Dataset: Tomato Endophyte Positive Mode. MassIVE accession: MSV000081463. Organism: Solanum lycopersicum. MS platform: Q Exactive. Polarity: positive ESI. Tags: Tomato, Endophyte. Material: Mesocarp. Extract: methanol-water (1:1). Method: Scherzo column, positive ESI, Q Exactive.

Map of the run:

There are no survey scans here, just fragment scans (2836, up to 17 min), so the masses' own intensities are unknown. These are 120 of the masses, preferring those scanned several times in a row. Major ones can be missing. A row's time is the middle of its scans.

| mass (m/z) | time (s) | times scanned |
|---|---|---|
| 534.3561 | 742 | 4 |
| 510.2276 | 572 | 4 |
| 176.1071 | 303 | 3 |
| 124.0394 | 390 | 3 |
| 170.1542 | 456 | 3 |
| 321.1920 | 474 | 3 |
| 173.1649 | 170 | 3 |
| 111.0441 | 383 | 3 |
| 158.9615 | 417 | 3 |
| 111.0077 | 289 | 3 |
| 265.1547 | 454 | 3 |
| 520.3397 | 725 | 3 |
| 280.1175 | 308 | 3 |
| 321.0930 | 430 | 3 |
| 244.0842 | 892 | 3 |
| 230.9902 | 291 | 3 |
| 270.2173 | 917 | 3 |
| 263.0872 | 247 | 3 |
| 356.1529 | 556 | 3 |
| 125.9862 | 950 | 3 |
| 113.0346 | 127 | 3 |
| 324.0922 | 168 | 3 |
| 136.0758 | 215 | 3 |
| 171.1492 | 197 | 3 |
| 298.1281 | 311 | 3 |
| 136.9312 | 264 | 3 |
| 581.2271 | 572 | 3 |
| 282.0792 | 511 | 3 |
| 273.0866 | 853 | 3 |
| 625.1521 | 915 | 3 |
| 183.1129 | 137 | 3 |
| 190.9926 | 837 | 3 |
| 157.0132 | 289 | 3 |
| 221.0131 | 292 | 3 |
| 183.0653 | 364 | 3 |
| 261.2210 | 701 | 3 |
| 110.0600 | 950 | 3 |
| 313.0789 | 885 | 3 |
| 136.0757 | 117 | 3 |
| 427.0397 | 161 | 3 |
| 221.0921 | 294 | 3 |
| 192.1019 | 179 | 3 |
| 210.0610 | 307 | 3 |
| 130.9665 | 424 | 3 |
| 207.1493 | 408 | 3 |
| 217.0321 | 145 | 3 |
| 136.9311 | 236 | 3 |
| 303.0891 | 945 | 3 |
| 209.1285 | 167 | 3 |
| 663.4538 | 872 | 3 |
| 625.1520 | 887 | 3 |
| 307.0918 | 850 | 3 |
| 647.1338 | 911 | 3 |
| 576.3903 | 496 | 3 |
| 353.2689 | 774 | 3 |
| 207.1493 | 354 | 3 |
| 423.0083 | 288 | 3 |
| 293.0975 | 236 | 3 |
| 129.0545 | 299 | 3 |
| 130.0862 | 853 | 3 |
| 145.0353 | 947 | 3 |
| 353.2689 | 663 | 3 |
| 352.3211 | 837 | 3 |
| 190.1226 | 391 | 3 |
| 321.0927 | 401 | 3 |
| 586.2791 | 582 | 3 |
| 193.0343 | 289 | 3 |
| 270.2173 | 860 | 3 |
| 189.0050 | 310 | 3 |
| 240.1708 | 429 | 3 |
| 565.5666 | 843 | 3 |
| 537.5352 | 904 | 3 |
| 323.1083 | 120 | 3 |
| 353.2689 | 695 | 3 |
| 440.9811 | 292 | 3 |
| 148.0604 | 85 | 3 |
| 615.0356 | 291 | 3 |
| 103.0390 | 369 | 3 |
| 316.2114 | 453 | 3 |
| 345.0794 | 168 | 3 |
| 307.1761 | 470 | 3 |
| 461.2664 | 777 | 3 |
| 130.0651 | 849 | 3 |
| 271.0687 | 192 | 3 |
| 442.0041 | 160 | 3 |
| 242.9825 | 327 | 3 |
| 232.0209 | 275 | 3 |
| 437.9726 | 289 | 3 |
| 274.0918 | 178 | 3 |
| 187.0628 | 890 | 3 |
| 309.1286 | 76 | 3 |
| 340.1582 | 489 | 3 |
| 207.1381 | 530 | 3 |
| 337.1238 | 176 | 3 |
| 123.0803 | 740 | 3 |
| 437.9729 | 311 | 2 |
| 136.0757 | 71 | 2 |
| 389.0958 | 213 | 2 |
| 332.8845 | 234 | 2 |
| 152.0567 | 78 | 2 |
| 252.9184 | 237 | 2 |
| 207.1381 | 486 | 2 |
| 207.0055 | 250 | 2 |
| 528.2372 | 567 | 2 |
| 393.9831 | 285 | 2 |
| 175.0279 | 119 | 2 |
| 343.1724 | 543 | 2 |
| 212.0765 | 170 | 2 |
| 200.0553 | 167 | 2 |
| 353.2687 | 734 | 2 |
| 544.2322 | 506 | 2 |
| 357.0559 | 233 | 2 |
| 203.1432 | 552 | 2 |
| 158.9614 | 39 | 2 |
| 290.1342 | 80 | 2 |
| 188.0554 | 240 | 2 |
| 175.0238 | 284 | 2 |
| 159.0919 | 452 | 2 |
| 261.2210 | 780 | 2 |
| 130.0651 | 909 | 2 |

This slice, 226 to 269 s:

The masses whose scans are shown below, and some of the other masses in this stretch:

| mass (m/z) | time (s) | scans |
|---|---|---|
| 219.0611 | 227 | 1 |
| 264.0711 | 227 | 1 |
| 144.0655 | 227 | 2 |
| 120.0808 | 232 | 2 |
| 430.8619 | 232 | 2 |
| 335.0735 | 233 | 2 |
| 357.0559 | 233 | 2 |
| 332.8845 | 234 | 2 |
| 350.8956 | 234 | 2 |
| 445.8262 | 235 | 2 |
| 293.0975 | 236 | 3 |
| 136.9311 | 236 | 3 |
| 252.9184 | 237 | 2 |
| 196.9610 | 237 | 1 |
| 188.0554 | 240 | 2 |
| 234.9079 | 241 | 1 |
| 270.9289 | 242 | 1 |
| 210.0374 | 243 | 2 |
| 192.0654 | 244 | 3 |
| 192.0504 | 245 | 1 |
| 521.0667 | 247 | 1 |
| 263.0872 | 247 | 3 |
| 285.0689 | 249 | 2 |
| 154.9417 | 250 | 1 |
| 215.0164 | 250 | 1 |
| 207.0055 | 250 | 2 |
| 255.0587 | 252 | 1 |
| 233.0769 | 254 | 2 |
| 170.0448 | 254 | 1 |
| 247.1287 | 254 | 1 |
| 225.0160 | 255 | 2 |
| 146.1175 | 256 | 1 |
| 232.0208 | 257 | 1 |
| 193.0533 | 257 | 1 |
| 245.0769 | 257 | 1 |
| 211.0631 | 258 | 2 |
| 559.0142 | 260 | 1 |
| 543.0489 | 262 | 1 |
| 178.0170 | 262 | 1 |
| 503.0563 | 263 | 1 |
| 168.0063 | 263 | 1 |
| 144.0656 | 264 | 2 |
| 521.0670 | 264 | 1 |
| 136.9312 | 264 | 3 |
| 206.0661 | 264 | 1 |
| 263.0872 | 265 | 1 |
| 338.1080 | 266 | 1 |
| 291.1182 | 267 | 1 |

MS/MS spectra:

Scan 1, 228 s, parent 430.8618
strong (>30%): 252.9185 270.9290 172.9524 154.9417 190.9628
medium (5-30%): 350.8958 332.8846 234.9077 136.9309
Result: Likely inorganic or metal-containing ion.

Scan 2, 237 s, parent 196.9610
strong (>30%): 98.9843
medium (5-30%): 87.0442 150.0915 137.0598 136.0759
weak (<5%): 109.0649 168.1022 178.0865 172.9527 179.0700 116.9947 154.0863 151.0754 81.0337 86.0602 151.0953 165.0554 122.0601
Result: Possibly a dimer of the ion at 98.9843. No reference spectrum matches. No formula scored well. Losses from the precursor: H3PO4 to 98.9843.

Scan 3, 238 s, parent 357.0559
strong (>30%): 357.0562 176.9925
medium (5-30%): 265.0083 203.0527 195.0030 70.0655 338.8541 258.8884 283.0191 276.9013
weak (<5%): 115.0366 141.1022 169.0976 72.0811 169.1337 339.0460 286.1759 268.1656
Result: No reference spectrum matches. No formula scored well. Losses from the precursor: C6H10O5 to 195.0030, C6H12O6 to 176.9925. Low-mass fragments fit 141.1022 C7H13N2O+, 72.0811 C4H10N+, 70.0655 C4H8N+.

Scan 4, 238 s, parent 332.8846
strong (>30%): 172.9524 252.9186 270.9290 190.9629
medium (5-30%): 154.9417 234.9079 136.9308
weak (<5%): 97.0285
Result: Likely inorganic or metal-containing ion.

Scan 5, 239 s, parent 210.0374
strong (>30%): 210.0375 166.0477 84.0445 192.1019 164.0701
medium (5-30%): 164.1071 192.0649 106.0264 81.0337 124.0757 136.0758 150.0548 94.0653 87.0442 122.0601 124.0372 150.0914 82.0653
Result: Ion C7H9NNaO5+, likely [M+Na]+ of C7H9NO5; structure open.

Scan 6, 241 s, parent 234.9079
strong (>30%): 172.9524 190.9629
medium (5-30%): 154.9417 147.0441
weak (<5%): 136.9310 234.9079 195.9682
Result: Likely inorganic or metal-containing ion.

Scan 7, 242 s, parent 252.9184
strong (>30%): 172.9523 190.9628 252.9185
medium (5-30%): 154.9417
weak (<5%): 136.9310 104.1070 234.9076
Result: Likely inorganic or metal-containing ion.

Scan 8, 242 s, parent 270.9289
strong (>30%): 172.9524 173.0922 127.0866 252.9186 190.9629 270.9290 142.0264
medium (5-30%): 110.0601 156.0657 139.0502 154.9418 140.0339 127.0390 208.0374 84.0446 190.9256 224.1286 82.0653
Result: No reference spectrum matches. No formula scored well. Losses from the precursor: H2O to 252.9186, HPO3 to 190.9629, H3PO4 to 172.9524.

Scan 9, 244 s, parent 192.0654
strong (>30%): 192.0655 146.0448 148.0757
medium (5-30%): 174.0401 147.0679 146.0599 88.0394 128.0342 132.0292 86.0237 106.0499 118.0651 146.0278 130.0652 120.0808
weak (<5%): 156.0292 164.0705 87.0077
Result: Ion C10H10NO3+, likely [M+H]+ of C10H9NO3; structure open.
Peak formulas, by exact mass:
  192.0655 precursor
  164.0705 C9H10NO2+ (loss of CO)
  148.0757 C9H10NO+ (loss of CO2)
  147.0679 C9H9NO+•
  146.0599 C9H8NO+ (loss of CH2O2)
  130.0652 C9H8N+ (loss of CH2O3)
  128.0342 C5H6NO3+ (loss of C5H4)
  120.0808 C8H10N+ (loss of C2O3)
  118.0651 C8H8N+ (loss of C2H2O3)
  88.0394 C3H6NO2+
  87.0077 C3H3O3+
  86.0237 C3H4NO2+

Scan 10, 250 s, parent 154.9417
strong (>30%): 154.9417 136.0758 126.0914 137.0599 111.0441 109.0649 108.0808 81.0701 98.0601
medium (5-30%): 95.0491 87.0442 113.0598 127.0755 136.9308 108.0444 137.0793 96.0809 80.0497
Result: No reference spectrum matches. No formula scored well. Losses from the precursor: H2O to 136.9308.

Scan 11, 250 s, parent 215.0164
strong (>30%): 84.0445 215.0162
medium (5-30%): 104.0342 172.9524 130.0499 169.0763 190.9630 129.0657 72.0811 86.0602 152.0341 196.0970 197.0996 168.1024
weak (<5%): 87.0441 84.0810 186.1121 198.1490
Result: Tentative composition C6H8NaO7+. This ion alone may not settle the call. Some main peaks are unassigned, so the spectrum may be mixed.

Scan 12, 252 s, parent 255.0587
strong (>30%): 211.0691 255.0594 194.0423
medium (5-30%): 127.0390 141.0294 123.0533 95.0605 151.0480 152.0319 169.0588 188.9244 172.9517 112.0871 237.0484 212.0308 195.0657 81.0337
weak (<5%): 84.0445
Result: Ion C8H12N2NaO6+, likely [M+Na]+ of C8H12N2O6; structure open.
Structure candidates for C8H12N2O6 [M+Na]+, most likely first:
  5-amino-2-[(2-carboxyacetyl)amino]-5-oxopentanoic acid, NC(=O)CCC(NC(=O)CC(=O)O)C(=O)O (in silico) 0.21
  not listed 0.79
Peak formulas, by exact mass:
  255.0594 precursor
  237.0484 C8H10N2NaO5+ (loss of H2O)
  211.0691 C7H12N2NaO4+ (loss of CO2)
  194.0423 C7H9NNaO4+ (loss of CH3NO2)
  169.0588 C5H10N2NaO3+ (loss of C3H2O3)
  152.0319 C5H7NNaO3+
  151.0480 C5H8N2NaO2+
  141.0294 C5H5N2O3+
  127.0390 C6H7O3+
  123.0533 C4H8N2NaO+
  95.0605 C5H7N2+
  84.0445 C4H6NO+
  81.0337 C5H5O+

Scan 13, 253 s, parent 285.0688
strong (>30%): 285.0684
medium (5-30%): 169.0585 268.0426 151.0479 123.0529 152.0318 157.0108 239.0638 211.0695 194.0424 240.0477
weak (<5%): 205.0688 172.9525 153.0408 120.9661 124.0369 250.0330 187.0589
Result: Ion C9H14N2NaO7+, likely [M+Na]+ of C9H14N2O7; structure open. Likely class: Carboxylic acids and derivatives.
Structure candidates for C9H14N2O7 [M+Na]+, most likely first:
  NC(=O)CCC(NC(=O)CC(O)C(=O)O)C(=O)O (in silico) 0.22
  not listed 0.78
Peak formulas, by exact mass:
  285.0684 precursor
  268.0426 C9H11NNaO7+ (loss of NH3)
  240.0477 C8H11NNaO6+ (loss of CH3NO)
  239.0638 C8H12N2NaO5+ (loss of CH2O2)
  211.0695 C7H12N2NaO4+ (loss of C2H2O3)
  194.0424 C7H9NNaO4+ (loss of C2H5NO3)
  169.0585 C5H10N2NaO3+
  157.0108 C4H6NaO5+
  152.0318 C5H7NNaO3+
  151.0479 C5H8N2NaO2+
  124.0369 C4H7NNaO2+
  123.0529 C4H8N2NaO+

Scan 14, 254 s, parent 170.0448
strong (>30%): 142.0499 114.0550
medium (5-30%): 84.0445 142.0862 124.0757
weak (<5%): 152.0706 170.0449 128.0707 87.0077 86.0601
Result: Ion formula C7H8NO4+; adduct and structure open.
Structure candidates, most likely first:
  Macpca, O=C(O)CC(=O)NC1(C(=O)O)CC1 as [M+H-H2O]+ 0.22
  CC(O)C(NC(=O)CC(=O)O)C(=O)O as [M+H-2H2O]+ (in silico) 0.04
  not listed 0.74
Peak formulas, by exact mass:
  170.0449 precursor
  142.0499 C6H8NO3+ (loss of CO)
  114.0550 C5H8NO2+ (loss of C2O2)
  84.0445 C4H6NO+ (loss of C3H2O3)

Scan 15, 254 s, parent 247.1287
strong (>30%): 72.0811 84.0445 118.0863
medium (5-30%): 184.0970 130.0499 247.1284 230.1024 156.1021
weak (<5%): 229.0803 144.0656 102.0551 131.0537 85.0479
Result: Likely gamma-glutamylvaline, CC(C)C(NC(=O)CCC(N)C(=O)O)C(=O)O (C10H18N2O5, [M+H]+).
Structure candidates for C10H18N2O5 [M+H]+, most likely first:
  gamma-glutamylvaline, CC(C)C(NC(=O)CCC(N)C(=O)O)C(=O)O 0.70
  2-amino-5-[[(1S)-1-carboxybutyl]amino]-5-oxopentanoic acid, CCCC(NC(=O)CCC(N)C(=O)O)C(=O)O 0.04
  not listed 0.26
Peak formulas, by exact mass:
  247.1284 precursor
  230.1024 C10H16NO5+ (loss of NH3)
  184.0970 C9H14NO3+ (loss of CH5NO2)
  156.1021 C8H14NO2+ (loss of C2H5NO3)
  130.0499 C5H8NO3+
  118.0863 C5H12NO2+
  84.0445 C4H6NO+
  72.0811 C4H10N+ valine immonium

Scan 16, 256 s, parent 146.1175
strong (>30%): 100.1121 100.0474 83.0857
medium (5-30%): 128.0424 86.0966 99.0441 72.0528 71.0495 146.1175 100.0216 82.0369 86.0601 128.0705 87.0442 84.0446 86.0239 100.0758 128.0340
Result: Ion formula C7H16NO2+; adduct and structure open.

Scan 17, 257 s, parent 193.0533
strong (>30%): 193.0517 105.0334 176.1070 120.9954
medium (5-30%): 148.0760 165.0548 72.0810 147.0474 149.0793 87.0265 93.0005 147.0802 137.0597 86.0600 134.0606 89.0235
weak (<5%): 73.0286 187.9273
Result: Ion formula C7H13O4S+; adduct and structure open. This ion alone may not settle the call.

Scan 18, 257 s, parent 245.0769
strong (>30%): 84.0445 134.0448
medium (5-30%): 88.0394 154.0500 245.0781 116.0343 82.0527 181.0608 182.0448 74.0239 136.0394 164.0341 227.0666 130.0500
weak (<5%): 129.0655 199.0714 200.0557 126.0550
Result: Tentatively PyroGlu-Asp, O=C(O)CC(NC(=O)C1CCC(=O)N1)C(=O)O or a related isomer (C9H12N2O6, [M+H]+).
Peak formulas, by exact mass:
  245.0781 precursor
  227.0666 C9H11N2O5+ (loss of H2O)
  199.0714 C8H11N2O4+ (loss of CH2O2)
  182.0448 C8H8NO4+ (loss of CH5NO2)
  181.0608 C8H9N2O3+ (loss of CH2O2 + H2O)
  164.0341 C8H6NO3+
  154.0500 C7H8NO3+ (loss of C2H5NO3)
  136.0394 C7H6NO2+
  134.0448 C4H8NO4+
  130.0500 C5H8NO3+
  129.0655 C5H9N2O2+
  116.0343 C4H6NO3+
  88.0394 C3H6NO2+
  84.0445 C4H6NO+
  74.0239 C2H4NO2+

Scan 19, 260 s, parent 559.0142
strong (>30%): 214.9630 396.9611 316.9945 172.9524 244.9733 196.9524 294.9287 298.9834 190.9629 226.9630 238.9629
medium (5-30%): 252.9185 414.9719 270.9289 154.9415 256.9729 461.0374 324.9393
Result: Likely inorganic or metal-containing ion.

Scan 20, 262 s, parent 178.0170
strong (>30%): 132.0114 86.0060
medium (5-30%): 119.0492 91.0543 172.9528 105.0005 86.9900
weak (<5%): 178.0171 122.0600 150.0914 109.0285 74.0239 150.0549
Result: Likely Tidiacic, O=C(O)C1CSC(C(=O)O)N1 (C5H7NO4S, [M+H]+).
Structure candidates for C5H7NO4S [M+H]+, most likely first:
  Tidiacic, O=C(O)C1CSC(C(=O)O)N1 0.72
  2-(oxaldehydoylamino)-3-sulfanylpropanoic acid, O=CC(=O)NC(CS)C(=O)O 0.04
  not listed 0.24
Peak formulas, by exact mass:
  178.0171 precursor
  132.0114 C4H6NO2S+ (loss of CH2O2)
  105.0005 C3H5O2S+ (loss of C2H3NO2)
  86.9900 C3H3OS+ (loss of C2H5NO3)
  86.0060 C3H4NS+ (loss of C2H4O4)

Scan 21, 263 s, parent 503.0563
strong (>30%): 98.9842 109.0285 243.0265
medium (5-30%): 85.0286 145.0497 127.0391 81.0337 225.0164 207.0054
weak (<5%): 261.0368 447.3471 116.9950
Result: Tentatively O=P(O)(O)OCC1OC(OC2C(COP(=O)(O)O)OC(O)C(O)C2O)C(O)C(O)C1O or a related isomer (C12H24O17P2, [M+H]+).
Structure candidates for C12H24O17P2 [M+H]+, most likely first:
  O=P(O)(O)OCC1OC(OC2C(COP(=O)(O)O)OC(O)C(O)C2O)C(O)C(O)C1O 0.18
  O=P(O)(O)OCC1OC(OC2OC(COP(=O)(O)O)C(O)C(O)C2O)C(O)C(O)C1O 0.10
  O=P(O)(O)OCC1OC(OP(=O)(O)OCC2OC(O)C(O)C(O)C2O)C(O)C(O)C1O 0.09
  O=C(COP(=O)(O)OCC(=O)C(O)C(O)C(O)COP(=O)(O)O)C(O)C(O)C(O)CO 0.09
  O=P(O)(O)OC1C(O)C(O)C(O)C(O)C1OC1C(O)C(O)C(O)C(O)C1OP(=O)(O)O 0.05
  not listed 0.49
Peak formulas, by exact mass:
  261.0368 C6H14O9P+
  243.0265 C6H12O8P+
  225.0164 C6H10O7P+
  207.0054 C6H8O6P+
  145.0497 C6H9O4+
  127.0391 C6H7O3+
  109.0285 C6H5O2+
  98.9842 H4O4P+
  85.0286 C4H5O2+
  81.0337 C5H5O+

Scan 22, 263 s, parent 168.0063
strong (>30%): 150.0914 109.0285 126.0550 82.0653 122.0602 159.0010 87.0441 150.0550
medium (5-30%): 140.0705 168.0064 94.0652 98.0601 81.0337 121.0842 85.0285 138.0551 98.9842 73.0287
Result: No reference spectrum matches. No formula scored well. Low-mass fragments fit 87.0441 C4H7O2+, 85.0285 C4H5O2+, 73.0287 C3H5O2+.

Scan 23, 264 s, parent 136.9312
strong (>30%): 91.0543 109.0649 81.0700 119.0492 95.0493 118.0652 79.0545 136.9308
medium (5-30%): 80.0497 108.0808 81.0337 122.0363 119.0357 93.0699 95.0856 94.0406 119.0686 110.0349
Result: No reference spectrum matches. No formula scored well.

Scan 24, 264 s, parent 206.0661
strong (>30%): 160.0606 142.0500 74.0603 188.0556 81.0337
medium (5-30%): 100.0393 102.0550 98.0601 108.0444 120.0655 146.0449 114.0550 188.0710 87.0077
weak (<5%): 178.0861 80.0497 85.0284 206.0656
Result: Ion C7H12NO6+, likely [M+H]+ of C7H11NO6; structure open.
Structure candidates for C7H11NO6 [M+H]+, most likely first:
  CC(O)C(NC(=O)CC(=O)O)C(=O)O (in silico) 0.19
  2-amino-4-(2-carboxyacetyl)oxybutanoic acid, NC(CCOC(=O)CC(=O)O)C(=O)O 0.06
  not listed 0.75
Peak formulas, by exact mass:
  206.0656 precursor
  188.0556 C7H10NO5+ (loss of H2O)
  160.0606 C6H10NO4+ (loss of CH2O2)
  146.0449 C5H8NO4+ (loss of C2H4O2)
  142.0500 C6H8NO3+ (loss of CH2O2 + H2O)
  120.0655 C4H10NO3+ (loss of C3H2O3)
  114.0550 C5H8NO2+ (loss of C2H4O4)
  108.0444 C6H6NO+
  102.0550 C4H8NO2+
  100.0393 C4H6NO2+
  98.0601 C5H8NO+
  87.0077 C3H3O3+
  85.0284 C4H5O2+
  81.0337 C5H5O+
  80.0497 C5H6N+
  74.0603 C3H8NO+

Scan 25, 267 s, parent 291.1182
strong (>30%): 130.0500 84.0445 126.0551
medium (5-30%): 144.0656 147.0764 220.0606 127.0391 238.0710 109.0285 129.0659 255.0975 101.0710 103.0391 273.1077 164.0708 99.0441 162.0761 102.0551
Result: Ion C11H19N2O7+, likely [M+H]+ of C11H18N2O7; structure open.
Structure candidates for C11H18N2O7 [M+H]+, most likely first:
  CC(O)(CC(=O)O)CC(=O)NC(CCC(N)=O)C(=O)O (in silico) 0.12
  not listed 0.88
Peak formulas, by exact mass:
  273.1077 C11H17N2O6+ (loss of H2O)
  255.0975 C11H15N2O5+ (loss of 2 H2O)
  238.0710 C11H12NO5+ (loss of 2 H2O + NH3)
  220.0606 C11H10NO4+
  164.0708 C9H10NO2+
  162.0761 C6H12NO4+
  147.0764 C5H11N2O3+
  144.0656 C6H10NO3+
  130.0500 C5H8NO3+
  129.0659 C5H9N2O2+
  127.0391 C6H7O3+
  126.0551 C6H8NO2+
  109.0285 C6H5O2+
  103.0391 C4H7O3+
  102.0551 C4H8NO2+
  101.0710 C4H9N2O+
  99.0441 C5H7O2+
  84.0445 C4H6NO+

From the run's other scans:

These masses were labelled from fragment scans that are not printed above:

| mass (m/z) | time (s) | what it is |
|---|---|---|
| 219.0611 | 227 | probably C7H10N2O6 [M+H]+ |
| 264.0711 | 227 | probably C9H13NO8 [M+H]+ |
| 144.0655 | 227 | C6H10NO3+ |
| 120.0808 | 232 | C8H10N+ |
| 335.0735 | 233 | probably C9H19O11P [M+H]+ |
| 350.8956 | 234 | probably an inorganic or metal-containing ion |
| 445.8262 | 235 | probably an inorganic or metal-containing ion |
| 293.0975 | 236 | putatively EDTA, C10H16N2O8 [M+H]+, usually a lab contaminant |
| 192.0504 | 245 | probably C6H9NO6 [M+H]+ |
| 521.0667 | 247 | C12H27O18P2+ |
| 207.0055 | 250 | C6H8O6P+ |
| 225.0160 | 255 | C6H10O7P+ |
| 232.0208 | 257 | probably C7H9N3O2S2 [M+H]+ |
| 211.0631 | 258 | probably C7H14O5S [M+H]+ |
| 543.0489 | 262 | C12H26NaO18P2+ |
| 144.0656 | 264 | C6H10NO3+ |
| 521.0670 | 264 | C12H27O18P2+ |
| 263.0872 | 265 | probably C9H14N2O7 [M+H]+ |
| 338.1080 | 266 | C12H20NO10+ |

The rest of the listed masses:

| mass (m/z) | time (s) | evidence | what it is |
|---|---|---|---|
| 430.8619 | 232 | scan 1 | probably an inorganic or metal-containing ion |
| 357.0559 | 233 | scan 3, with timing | probably [M+Na]+ of the molecule that gives 335.0735 (C9H19O11P) |
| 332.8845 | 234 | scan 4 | probably an inorganic or metal-containing ion |
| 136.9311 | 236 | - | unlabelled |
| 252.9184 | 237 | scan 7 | probably an inorganic or metal-containing ion |
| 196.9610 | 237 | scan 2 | unlabelled |
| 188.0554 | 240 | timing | probably [M+H]+ of the molecule that gives 210.0374 (C7H9NO5) |
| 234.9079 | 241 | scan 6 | probably an inorganic or metal-containing ion |
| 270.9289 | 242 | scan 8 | unlabelled |
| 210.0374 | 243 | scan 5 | probably C7H9NO5 [M+Na]+ |
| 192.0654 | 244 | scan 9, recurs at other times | probably C10H9NO3 [M+H]+ (perhaps background, or a peak's tail) |
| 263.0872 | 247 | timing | probably [M+H]+ of the molecule that gives 285.0689 (C9H14N2O7) |
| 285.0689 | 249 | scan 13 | probably C9H14N2O7 [M+Na]+ |
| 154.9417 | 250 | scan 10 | unlabelled |
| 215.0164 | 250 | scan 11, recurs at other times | tentatively C6H8NaO7+ (the spectrum may be mixed) (perhaps background, or a peak's tail) |
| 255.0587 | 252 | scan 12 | probably C8H12N2O6 [M+Na]+ |
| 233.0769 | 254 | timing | probably [M+H]+ of the molecule that gives 255.0587 (C8H12N2O6) |
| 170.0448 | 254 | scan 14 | C7H8NO4+ |
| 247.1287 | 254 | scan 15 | likely gamma-glutamylvaline, C10H18N2O5 [M+H]+ |
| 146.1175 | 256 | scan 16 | probably C7H16NO2+ |
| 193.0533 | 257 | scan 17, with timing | probably [M+H-H2O]+ of the molecule that gives 211.0631 (C7H14O5S) |
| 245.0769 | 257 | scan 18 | tentatively PyroGlu-Asp or an isomer, C9H12N2O6 [M+H]+ |
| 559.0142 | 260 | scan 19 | probably an inorganic or metal-containing ion |
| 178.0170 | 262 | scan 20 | likely Tidiacic, C5H7NO4S [M+H]+ |
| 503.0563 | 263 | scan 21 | tentatively O=P(O)(O)OCC1OC(OC2C(COP(=O)(O)O)OC(O)C(O)C2O)C(O)C(O)C1O or an isomer, C12H24O17P2 [M+H]+ |
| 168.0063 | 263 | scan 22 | unlabelled |
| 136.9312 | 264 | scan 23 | unlabelled |
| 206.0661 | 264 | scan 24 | probably C7H11NO6 [M+H]+ |
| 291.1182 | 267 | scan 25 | probably C11H18N2O7 [M+H]+ |

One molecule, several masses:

- At 233 s, 2 masses probably come from one molecule, C9H19O11P: 335.0735 [M+H]+ and 357.0559 [M+Na]+.
- At 243 s, 2 masses probably come from one molecule, C7H9NO5: 210.0374 [M+Na]+ and 188.0554 [M+H]+.
- At 249 s, 2 masses probably come from one molecule, C9H14N2O7: 285.0689 [M+Na]+ and 263.0872 [M+H]+.
- At 252 s, 2 masses probably come from one molecule, C8H12N2O6: 255.0587 [M+Na]+ and 233.0769 [M+H]+.
- At 258 s, 2 masses probably come from one molecule, C7H14O5S: 211.0631 [M+H]+ and 193.0533 [M+H-H2O]+.